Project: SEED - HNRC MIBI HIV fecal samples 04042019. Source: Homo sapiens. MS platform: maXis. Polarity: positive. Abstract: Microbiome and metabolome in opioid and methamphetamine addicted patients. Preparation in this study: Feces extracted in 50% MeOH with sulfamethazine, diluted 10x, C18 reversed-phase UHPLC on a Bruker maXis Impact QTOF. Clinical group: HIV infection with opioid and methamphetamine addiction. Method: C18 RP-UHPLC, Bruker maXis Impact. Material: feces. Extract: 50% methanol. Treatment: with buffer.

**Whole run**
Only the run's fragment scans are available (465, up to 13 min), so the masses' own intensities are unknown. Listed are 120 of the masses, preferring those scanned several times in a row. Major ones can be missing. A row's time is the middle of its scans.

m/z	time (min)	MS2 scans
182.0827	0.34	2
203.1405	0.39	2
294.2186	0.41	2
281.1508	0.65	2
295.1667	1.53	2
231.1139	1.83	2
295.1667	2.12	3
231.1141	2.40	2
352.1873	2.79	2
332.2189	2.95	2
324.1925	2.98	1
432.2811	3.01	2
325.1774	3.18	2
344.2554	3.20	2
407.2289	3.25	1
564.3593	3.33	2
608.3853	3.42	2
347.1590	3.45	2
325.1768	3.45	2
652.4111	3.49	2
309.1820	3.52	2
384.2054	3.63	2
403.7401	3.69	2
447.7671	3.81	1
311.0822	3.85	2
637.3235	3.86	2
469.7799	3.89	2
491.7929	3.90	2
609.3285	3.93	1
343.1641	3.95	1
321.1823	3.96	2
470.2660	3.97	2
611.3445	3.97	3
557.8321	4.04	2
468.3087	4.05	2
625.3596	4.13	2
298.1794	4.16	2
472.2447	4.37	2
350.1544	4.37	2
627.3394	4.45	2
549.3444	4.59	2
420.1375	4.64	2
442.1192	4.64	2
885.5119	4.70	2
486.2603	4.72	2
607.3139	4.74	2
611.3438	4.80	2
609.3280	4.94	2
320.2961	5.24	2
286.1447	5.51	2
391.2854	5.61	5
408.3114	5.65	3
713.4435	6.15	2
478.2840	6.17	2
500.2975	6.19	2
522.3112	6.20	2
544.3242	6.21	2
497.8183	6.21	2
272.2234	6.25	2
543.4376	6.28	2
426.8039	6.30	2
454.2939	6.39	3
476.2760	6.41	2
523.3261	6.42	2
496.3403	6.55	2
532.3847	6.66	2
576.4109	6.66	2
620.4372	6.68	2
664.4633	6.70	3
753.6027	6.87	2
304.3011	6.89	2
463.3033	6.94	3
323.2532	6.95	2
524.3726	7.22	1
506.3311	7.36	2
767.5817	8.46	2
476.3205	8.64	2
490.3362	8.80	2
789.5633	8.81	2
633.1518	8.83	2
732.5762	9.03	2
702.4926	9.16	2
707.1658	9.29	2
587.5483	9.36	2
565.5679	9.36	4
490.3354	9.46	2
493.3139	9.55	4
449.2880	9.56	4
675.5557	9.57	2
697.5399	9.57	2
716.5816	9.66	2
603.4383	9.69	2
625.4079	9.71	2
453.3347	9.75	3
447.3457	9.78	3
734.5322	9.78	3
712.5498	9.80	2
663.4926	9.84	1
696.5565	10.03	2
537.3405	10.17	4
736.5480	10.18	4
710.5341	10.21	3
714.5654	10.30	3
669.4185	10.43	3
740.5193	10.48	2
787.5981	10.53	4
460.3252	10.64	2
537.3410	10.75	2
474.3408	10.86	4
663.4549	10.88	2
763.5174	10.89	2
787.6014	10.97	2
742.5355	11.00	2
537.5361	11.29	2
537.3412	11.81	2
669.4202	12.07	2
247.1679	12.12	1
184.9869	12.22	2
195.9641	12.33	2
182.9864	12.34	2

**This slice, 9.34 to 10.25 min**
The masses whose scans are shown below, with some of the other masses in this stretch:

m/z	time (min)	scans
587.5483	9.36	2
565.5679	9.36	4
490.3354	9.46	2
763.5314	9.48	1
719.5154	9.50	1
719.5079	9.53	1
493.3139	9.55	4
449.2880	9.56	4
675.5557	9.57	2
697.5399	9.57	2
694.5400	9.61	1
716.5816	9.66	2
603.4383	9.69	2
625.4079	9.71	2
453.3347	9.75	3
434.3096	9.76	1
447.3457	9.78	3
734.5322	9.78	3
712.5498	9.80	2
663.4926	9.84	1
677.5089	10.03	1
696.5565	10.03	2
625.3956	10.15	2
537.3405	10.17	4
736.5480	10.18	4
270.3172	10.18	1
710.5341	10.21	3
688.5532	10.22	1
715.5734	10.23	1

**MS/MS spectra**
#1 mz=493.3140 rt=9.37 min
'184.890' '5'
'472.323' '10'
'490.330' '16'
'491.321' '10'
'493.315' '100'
Tentative composition C26H46NaO7+. This ion alone may not settle the call.

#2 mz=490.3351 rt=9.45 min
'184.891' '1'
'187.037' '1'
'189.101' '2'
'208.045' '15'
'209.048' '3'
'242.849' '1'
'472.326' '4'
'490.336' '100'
Losses from the precursor: H2O to 472.326. Formula candidates: C23H49NNaO8+ 0.40; C25H49NO6P+ 0.16.

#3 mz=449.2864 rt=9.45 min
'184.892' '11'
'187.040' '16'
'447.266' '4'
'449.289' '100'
Tentative composition C24H42NaO6+. This ion alone may not settle the call.

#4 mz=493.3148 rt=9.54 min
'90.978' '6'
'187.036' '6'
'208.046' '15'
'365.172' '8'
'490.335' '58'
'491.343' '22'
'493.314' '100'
The ion is C26H46NaO7+. This ion alone may not settle the call.

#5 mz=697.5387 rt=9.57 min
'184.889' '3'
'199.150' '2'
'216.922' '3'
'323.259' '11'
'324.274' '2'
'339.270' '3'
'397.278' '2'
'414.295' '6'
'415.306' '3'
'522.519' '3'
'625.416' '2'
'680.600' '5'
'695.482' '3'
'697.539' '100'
C42H74NaO6+; most likely C42H74O6 as [M+Na]+. No structure assigned. Class: Steroids and steroid derivatives. This scan alone may not settle the call.
Ranked candidates for C42H74O6 [M+Na]+:
CCCCCCC(O)CCCCCCCCCCC(=O)OC1CCC2(C)C(CCC3C2CC(O)C2(C)C(C(C)CCC(=O)O)CCC32)C1 (in silico), p=0.10
CCCCCCC(O)CCCCCCCCCCC(=O)OC1CCC2(C)C(C1)CC(O)C1C2CCC2(C)C(C(C)CCC(=O)O)CCC12 (in silico), p=0.03
something else, p=0.87
Peak formulas, by exact mass:
m/z 199.150 C15H19+
m/z 397.278 C24H38NaO3+
m/z 697.539 precursor

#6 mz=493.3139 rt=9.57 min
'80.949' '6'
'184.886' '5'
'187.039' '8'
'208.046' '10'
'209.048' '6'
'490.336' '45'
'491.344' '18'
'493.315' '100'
Tentative composition C26H46NaO7+. This ion alone may not settle the call.

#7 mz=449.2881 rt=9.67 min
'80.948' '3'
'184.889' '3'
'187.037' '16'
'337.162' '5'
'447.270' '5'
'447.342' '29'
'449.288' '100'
The ion is C24H42NaO6+. This ion alone may not settle the call.

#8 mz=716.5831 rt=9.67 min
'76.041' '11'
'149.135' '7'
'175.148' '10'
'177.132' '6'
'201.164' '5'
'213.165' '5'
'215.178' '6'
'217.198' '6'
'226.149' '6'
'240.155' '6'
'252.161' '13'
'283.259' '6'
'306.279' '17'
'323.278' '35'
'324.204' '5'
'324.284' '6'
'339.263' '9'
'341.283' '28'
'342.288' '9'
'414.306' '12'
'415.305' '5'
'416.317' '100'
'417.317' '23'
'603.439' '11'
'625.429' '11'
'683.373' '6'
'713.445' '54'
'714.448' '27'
Tentative composition C44H78NO6+.
Ranked candidates for C44H77NO6 [M+H]+:
CCCCCCC(O)CCCCCCCCCCC(=O)OC1CCC2(C)C(CCC3C2CCC2(C)C(C(C)CCC(=O)NCC(=O)O)CCC32)C1 (in silico), p=0.18
something else, p=0.82
Peak formulas, by exact mass:
m/z 76.041 C2H6NO2+
m/z 149.135 C11H17+
m/z 175.148 C13H19+
m/z 201.164 C15H21+
m/z 213.165 C16H21+
m/z 217.198 C16H25+
m/z 252.161 C14H22NO3+
m/z 306.279 C20H36NO+
m/z 323.278 C24H35+
m/z 341.283 C24H37O+
m/z 414.306 C26H40NO3+
m/z 415.305 C23H43O6+
m/z 416.317 C26H42NO3+

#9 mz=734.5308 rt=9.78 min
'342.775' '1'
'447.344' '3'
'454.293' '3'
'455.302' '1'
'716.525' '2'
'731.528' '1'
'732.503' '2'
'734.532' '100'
C44H73NNaO6+; most likely C44H73NO6 as [M+Na]+. No structure assigned. This scan alone may not settle the call.
Ranked candidates for C44H73NO6 [M+Na]+:
CCCCCC=CCC=CCCCCCCCC(=O)OC1CCC2(C)C(CCC3C2CC(O)C2(C)C(C(C)CCC(=O)NCC(=O)O)CCC32)C1, p=0.35
CCCCCC=CCC=CCCCCCCCC(=O)OC1CCC2(C)C(C1)CC(O)C1C2CCC2(C)C(C(C)CCC(=O)NCC(=O)O)CCC12 (in silico), p=0.05
something else, p=0.60
Peak formulas, by exact mass:
m/z 447.344 C26H48NaO4+
m/z 454.293 C26H41NNaO4+
m/z 716.525 C44H71NNaO5+
m/z 734.532 precursor

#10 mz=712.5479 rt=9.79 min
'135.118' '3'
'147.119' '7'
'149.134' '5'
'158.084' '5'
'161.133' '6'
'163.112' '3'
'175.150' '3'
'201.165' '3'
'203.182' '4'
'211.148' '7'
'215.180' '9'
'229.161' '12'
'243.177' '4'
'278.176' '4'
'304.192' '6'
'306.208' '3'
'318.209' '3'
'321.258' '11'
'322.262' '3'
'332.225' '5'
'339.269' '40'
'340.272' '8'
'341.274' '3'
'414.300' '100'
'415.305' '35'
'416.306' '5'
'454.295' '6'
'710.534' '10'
Elutes with scan 9, and together they fit one molecule, C44H73NO6, as [M+Na]+ there and [M+H]+ here. That would make the ion C44H74NO6+.
Peak formulas, by exact mass:
m/z 147.119 C11H15+
m/z 149.134 C11H17+
m/z 158.084 C7H12NO3+
m/z 161.133 C12H17+
m/z 211.148 C16H19+
m/z 215.180 C16H23+
m/z 229.161 C16H21O+
m/z 278.176 C16H24NO3+
m/z 304.192 C18H26NO3+
m/z 321.258 C24H33+
m/z 332.225 C20H30NO3+
m/z 339.269 C24H35O+
m/z 454.295 C28H40NO4+

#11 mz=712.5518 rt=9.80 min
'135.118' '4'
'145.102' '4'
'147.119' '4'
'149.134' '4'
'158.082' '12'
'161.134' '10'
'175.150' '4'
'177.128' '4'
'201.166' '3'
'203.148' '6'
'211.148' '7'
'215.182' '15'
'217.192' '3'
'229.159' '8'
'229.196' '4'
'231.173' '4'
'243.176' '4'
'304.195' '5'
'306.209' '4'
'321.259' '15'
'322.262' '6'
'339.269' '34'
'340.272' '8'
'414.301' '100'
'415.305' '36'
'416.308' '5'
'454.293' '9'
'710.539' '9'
Comes out with scan 9, and together they fit one molecule, C44H73NO6, as [M+Na]+ there and [M+H]+ here. [M+H]+ of C44H73NO6; a weak lead is CCCCCC=CCC=CCCCCCCCC(=O)OC1CCC2(C)C(CCC3C2CC(O)C2(C)C(C(C)CCC(=O)NCC(=O)O)CCC32)C1 or something close to it. Class: Steroids and steroid derivatives.
Peak formulas, by exact mass:
m/z 147.119 C11H15+
m/z 149.134 C11H17+
m/z 158.082 C7H12NO3+
m/z 161.134 C12H17+
m/z 211.148 C16H19+
m/z 215.182 C16H23+
m/z 229.159 C16H21O+
m/z 229.196 C17H25+
m/z 243.176 C17H23O+
m/z 304.195 C18H26NO3+
m/z 321.259 C24H33+
m/z 339.269 C24H35O+

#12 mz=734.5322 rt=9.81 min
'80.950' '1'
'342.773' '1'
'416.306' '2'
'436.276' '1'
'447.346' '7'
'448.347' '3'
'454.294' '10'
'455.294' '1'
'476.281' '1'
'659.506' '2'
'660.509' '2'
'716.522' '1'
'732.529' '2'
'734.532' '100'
Elutes with scan 11, and together they fit one molecule, C44H73NO6, as [M+H]+ there and [M+Na]+ here. That would make the ion C44H73NNaO6+.
Ranked candidates for C44H73NO6 [M+Na]+:
CCCCCC=CCC=CCCCCCCCC(=O)OC1CCC2(C)C(CCC3C2CC(O)C2(C)C(C(C)CCC(=O)NCC(=O)O)CCC32)C1, p=0.39
CCCCCC=CCC=CCCCCCCCC(=O)OC1CCC2(C)C(C1)CC(O)C1C2CCC2(C)C(C(C)CCC(=O)NCC(=O)O)CCC12 (in silico), p=0.05
something else, p=0.56
Peak formulas, by exact mass:
m/z 416.306 C22H42NO6+
m/z 436.276 C24H38NO6+
m/z 454.294 C26H41NNaO4+
m/z 476.281 C28H39NNaO4+
m/z 659.506 C42H68NaO4+
m/z 660.509 C43H66NO4+
m/z 716.522 C44H71NNaO5+

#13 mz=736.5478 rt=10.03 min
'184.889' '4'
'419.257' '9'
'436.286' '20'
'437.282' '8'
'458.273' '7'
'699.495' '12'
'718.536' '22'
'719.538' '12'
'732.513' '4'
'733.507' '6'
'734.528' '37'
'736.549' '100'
Tentative composition C44H75NNaO6+. This scan alone may not settle the call.

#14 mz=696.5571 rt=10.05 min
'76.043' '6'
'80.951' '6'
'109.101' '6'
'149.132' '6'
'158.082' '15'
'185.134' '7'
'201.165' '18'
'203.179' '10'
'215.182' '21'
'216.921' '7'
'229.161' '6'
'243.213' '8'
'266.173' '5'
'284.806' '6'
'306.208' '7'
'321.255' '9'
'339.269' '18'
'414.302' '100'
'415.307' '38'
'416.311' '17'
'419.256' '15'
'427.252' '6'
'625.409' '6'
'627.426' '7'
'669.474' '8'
Tentative composition C44H74NO5+.
Peak formulas, by exact mass:
m/z 109.101 C8H13+
m/z 149.132 C11H17+
m/z 158.082 C7H12NO3+
m/z 185.134 C14H17+
m/z 201.165 C15H21+
m/z 215.182 C16H23+
m/z 229.161 C16H21O+
m/z 243.213 C18H27+
m/z 306.208 C18H28NO3+
m/z 339.269 C24H35O+
m/z 414.302 C26H40NO3+
m/z 427.252 C26H35O5+

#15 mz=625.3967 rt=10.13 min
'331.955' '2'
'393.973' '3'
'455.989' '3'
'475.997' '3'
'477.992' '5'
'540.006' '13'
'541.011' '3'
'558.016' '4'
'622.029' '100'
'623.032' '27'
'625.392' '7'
Tentative composition C34H57O10+. This spectrum alone may not be enough to confirm it. Much of the strong signal is not assigned to this ion.

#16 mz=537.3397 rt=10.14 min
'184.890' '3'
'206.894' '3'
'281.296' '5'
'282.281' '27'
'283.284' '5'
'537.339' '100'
Tentative composition C28H50NaO8+. This ion alone may not settle the call.

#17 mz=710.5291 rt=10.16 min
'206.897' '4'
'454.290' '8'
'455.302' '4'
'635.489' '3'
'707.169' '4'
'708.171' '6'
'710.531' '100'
Tentative composition C42H73NNaO6+. This ion alone may not settle the call.

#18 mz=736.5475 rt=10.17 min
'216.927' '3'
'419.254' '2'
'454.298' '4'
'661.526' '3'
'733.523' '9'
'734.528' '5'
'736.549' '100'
C44H75NNaO6+; most likely C44H75NO6 as [M+Na]+. No structure assigned.

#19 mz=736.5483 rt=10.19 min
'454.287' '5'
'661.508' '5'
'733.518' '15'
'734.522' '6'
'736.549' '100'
Tentative composition C44H75NNaO6+. This scan alone may not settle the call.

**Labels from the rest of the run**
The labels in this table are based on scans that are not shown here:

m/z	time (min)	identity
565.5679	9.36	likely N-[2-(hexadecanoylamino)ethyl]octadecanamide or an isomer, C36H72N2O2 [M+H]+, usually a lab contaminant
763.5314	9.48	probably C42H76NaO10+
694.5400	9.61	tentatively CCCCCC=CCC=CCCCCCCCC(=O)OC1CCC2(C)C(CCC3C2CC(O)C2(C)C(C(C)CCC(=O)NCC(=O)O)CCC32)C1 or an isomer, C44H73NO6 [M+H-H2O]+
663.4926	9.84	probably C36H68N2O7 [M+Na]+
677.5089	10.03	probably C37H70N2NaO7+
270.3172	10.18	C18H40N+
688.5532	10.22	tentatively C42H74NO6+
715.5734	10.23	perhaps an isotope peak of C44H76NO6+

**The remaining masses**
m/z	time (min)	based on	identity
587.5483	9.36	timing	probably [M+Na]+ of the molecule that gives 565.5679 (likely N-[2-(hexadecanoylamino)ethyl]octadecanamide or an isomer), usually a lab contaminant
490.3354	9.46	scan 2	unassigned
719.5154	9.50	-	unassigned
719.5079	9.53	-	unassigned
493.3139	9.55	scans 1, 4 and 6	tentatively C26H46NaO7+
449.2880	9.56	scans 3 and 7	tentatively C24H42NaO6+
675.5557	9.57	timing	probably [M+H]+ of the molecule that gives 697.5399 (C42H74O6)
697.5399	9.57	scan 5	probably C42H74O6 [M+Na]+
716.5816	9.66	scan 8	tentatively C44H78NO6+
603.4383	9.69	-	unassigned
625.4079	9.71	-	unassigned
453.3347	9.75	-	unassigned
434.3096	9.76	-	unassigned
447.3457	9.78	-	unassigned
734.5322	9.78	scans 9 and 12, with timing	probably [M+Na]+ of the molecule that gives 712.5498 (C44H73NO6)
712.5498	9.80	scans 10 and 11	tentatively CCCCCC=CCC=CCCCCCCCC(=O)OC1CCC2(C)C(CCC3C2CC(O)C2(C)C(C(C)CCC(=O)NCC(=O)O)CCC32)C1 or an isomer, C44H73NO6 [M+H]+
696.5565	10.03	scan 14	tentatively C44H74NO5+
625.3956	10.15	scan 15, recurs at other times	tentatively C34H57O10+ (the spectrum may be mixed) (perhaps background, or a peak's tail)
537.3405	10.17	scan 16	tentatively C28H50NaO8+
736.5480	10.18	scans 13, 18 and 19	probably C44H75NO6 [M+Na]+
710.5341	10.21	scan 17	tentatively C42H73NNaO6+

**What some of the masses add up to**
- At 9.36 min, 2 masses probably come from one molecule, likely N-[2-(hexadecanoylamino)ethyl]octadecanamide or an isomer (C36H72N2O2), usually a lab contaminant: 565.5679 [M+H]+ and 587.5483 [M+Na]+.
- At 9.57 min, 2 masses probably come from one molecule, C42H74O6: 697.5399 [M+Na]+ and 675.5557 [M+H]+.
- At 9.80 min, 2 masses probably come from one molecule, tentatively CCCCCC=CCC=CCCCCCCCC(=O)OC1CCC2(C)C(CCC3C2CC(O)C2(C)C(C(C)CCC(=O)NCC(=O)O)CCC32)C1 or an isomer (C44H73NO6): 712.5498 [M+H]+ and 734.5322 [M+Na]+.